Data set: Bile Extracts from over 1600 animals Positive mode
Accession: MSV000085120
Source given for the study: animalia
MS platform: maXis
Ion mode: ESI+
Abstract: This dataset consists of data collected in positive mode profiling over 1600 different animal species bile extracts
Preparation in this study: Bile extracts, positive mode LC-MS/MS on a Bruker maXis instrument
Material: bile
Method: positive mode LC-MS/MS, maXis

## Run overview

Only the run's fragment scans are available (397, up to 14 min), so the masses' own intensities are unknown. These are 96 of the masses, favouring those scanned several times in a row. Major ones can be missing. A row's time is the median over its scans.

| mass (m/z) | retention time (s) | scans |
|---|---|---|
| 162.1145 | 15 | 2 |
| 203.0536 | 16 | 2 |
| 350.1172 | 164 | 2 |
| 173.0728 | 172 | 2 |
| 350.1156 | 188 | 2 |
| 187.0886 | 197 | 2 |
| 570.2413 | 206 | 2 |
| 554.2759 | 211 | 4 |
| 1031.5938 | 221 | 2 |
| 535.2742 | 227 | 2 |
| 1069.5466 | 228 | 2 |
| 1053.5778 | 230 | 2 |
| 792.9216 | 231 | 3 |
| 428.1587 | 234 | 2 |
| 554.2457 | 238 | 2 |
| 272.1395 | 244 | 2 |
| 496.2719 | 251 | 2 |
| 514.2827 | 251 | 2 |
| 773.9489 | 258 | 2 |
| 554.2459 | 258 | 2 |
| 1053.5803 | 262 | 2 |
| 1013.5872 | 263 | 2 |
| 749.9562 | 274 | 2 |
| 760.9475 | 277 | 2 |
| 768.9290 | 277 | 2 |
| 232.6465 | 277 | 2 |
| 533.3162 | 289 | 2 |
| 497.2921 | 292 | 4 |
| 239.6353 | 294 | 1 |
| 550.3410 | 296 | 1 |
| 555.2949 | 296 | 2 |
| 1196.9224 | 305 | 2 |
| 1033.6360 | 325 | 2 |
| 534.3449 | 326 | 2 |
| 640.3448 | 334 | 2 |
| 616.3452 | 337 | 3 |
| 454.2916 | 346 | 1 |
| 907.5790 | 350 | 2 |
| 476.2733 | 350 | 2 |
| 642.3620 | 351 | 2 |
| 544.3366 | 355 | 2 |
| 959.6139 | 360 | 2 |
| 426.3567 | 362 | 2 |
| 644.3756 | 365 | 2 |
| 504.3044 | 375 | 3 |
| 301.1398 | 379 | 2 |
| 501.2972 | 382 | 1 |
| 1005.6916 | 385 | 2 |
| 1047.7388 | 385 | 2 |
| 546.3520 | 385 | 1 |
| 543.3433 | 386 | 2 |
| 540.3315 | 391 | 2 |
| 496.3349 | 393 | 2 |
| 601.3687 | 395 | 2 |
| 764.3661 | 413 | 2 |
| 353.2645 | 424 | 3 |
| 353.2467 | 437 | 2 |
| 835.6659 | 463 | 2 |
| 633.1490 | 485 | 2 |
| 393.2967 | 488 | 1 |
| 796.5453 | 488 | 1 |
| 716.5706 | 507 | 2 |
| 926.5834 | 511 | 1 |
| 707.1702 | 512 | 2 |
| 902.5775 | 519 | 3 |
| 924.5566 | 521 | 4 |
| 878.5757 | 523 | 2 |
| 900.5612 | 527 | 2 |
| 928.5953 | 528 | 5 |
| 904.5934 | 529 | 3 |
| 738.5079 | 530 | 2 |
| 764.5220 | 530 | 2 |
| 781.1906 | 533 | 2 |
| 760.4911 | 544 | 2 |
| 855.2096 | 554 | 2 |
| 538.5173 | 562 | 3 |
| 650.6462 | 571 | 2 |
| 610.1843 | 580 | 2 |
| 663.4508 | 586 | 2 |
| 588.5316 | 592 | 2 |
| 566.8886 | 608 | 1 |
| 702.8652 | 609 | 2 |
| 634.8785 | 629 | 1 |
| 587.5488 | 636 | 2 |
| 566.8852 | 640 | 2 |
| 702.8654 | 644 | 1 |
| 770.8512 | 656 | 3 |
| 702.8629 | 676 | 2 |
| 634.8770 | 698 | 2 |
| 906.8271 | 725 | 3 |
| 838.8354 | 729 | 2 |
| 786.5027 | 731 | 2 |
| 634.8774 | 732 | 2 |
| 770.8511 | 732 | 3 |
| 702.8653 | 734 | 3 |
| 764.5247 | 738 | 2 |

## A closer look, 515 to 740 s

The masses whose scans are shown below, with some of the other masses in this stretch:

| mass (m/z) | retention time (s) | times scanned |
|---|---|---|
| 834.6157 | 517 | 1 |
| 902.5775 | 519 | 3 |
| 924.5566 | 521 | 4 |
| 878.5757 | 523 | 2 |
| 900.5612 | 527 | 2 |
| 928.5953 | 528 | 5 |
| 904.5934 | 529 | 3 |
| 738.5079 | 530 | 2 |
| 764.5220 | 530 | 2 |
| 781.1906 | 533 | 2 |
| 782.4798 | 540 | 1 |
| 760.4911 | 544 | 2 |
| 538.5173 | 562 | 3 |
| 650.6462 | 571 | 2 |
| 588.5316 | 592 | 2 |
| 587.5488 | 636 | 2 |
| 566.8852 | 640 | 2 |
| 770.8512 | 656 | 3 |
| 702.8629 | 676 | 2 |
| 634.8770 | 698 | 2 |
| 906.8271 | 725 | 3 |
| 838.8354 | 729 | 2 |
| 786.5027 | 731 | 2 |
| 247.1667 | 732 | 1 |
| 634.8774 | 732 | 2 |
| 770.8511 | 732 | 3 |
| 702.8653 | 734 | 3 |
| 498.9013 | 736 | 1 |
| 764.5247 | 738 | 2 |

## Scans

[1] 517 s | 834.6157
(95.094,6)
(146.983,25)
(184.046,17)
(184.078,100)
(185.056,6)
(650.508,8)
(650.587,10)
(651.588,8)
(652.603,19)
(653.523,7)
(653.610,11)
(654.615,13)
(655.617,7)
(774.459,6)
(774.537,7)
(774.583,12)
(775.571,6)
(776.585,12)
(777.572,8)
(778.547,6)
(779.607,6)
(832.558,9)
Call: Best ion formula, uncertain: C47H90KNO6P+. This ion alone may not settle the call. Estimated probability 0.54.
Assigned peaks: 775.571 C45H85KO5P+ loss of C2H5NO; 778.547 C43H82KNO6P+ loss of C4H8; 779.607 C45H89KO5P+ loss of C2HNO

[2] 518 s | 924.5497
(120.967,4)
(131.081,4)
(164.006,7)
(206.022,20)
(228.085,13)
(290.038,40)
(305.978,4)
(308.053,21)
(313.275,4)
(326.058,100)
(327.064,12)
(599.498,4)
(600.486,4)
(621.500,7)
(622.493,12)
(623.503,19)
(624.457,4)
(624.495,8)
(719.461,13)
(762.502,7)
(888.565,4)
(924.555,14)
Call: Likely formula C47H84NO13P ([M+Na]+, ion C47H84NNaO13P+). This ion alone may not settle the call. Estimated probability 0.89.
Assigned peaks: 313.275 C19H37O3+; 924.555 C47H84NNaO13P+ (precursor)

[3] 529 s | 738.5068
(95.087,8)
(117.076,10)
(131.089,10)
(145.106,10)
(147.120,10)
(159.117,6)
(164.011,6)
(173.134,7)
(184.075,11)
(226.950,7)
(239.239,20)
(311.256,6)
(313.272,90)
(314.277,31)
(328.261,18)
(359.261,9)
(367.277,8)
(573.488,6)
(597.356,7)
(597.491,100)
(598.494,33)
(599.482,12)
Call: Composition C41H73NO8P+; not identified further. Estimated probability 1.00.
Assigned peaks: 95.087 C7H11+; 159.117 C12H15+; 164.011 C4H7NO4P+; 173.134 C13H17+; 239.239 C16H31O+; 311.256 C19H35O3+; 313.272 C19H37O3+; 573.488 C37H65O4+; 597.356 C32H54O8P+; 597.491 C39H65O4+; 599.482 C35H68O5P+

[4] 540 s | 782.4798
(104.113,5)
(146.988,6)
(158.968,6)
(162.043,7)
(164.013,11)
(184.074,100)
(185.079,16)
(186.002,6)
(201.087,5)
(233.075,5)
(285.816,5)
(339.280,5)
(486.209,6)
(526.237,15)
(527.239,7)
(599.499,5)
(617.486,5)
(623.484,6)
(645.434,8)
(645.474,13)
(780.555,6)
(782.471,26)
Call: Best ion formula, uncertain: C43H70NNaO8P+. This ion alone may not settle the call. Estimated probability 0.58.

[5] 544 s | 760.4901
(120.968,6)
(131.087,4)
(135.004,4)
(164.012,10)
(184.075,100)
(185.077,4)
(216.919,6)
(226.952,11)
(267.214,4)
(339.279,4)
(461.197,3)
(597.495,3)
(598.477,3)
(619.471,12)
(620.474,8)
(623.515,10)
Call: Best ion formula, uncertain: C43H71NO8P+. Estimated probability 0.76.
Assigned peaks: 120.968 C2H2O4P+; 267.214 C20H27+

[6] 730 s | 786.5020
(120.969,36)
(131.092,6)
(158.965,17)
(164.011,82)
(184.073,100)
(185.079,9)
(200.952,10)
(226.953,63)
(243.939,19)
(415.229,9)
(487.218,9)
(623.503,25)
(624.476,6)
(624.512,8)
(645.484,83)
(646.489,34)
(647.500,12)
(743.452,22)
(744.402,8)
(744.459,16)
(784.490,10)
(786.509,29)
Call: Best ion formula, uncertain: C43H74NNaO8P+. Estimated probability 0.55. Likely class: Glycerophospholipids.
Assigned peaks: 120.969 C2H2O4P+; 744.459 C40H68NNaO8P+ loss of C3H6; 786.509 C43H74NNaO8P+ (precursor)

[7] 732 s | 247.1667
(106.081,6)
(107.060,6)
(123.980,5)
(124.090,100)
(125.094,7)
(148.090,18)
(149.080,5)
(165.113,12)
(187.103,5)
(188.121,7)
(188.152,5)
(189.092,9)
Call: Best ion formula, uncertain: C12H19N6+. This scan alone may not settle the call. Much of the strong signal is not assigned to this ion.

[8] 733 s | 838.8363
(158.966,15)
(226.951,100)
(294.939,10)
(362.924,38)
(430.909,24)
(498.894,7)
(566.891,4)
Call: Likely salt cluster ion. Estimated probability 0.76.

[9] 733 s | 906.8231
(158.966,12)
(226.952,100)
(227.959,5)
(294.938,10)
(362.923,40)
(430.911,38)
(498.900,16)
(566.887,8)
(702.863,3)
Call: Likely salt cluster ion. Estimated probability 0.90.

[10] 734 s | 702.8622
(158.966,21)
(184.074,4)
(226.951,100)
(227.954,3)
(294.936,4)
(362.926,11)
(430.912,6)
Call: Likely salt cluster ion. Estimated probability 0.82.

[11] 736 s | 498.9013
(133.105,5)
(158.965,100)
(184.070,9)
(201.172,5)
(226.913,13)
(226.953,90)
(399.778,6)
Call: Likely salt cluster ion. This scan alone may not settle the call. Estimated probability 0.78.

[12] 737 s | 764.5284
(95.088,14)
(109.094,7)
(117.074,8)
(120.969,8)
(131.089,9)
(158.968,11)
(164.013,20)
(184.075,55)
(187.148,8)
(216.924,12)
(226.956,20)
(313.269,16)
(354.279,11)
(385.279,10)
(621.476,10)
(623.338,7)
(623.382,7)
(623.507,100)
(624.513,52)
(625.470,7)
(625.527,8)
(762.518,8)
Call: Best ion formula, uncertain: C43H75NO8P+. Estimated probability 0.80.
Assigned peaks: 120.969 C2H2O4P+; 158.968 CH4O7P+; 187.148 C14H19+; 623.507 C41H67O4+; 624.513 C37H71NO4P+

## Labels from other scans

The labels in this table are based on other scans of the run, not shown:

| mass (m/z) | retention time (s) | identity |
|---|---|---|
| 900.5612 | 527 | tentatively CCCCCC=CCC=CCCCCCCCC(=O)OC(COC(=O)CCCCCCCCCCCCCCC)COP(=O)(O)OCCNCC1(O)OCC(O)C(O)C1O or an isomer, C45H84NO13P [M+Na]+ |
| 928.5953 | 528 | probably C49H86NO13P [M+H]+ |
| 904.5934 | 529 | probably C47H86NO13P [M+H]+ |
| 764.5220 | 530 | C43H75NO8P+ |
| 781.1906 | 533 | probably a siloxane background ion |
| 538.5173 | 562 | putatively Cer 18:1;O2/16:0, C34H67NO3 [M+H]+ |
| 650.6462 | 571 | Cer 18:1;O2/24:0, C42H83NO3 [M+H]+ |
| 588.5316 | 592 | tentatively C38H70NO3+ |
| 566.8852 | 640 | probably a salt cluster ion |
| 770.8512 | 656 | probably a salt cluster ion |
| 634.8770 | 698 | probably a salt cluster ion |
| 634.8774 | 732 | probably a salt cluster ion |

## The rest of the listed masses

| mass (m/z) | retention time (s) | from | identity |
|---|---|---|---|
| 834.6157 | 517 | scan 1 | tentatively C47H90KNO6P+ |
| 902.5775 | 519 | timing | probably [M+H]+ of the molecule that gives 924.5566 (C47H84NO13P) |
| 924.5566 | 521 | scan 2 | probably C47H84NO13P [M+Na]+ |
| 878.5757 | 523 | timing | probably [M+H]+ of the molecule that gives 900.5612 (C45H84NO13P) |
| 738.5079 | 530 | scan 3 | C41H73NO8P+ |
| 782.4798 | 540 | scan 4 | tentatively C43H70NNaO8P+ |
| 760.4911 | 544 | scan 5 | tentatively C43H71NO8P+ |
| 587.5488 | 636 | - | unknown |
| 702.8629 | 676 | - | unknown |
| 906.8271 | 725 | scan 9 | probably a salt cluster ion |
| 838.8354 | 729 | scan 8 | probably a salt cluster ion |
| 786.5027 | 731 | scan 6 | tentatively C43H74NNaO8P+ |
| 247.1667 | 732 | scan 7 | tentatively C12H19N6+ (the spectrum may be mixed) |
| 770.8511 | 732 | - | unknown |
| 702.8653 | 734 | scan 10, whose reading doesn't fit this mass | unknown |
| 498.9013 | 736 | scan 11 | probably a salt cluster ion |
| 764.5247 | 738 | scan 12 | tentatively C43H75NO8P+ |

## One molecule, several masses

- At 521 s, 2 masses probably come from one molecule, C47H84NO13P: 924.5566 [M+Na]+ and 902.5775 [M+H]+.
- At 527 s, 2 masses probably come from one molecule, tentatively CCCCCC=CCC=CCCCCCCCC(=O)OC(COC(=O)CCCCCCCCCCCCCCC)COP(=O)(O)OCCNCC1(O)OCC(O)C(O)C1O or an isomer (C45H84NO13P): 900.5612 [M+Na]+ and 878.5757 [M+H]+.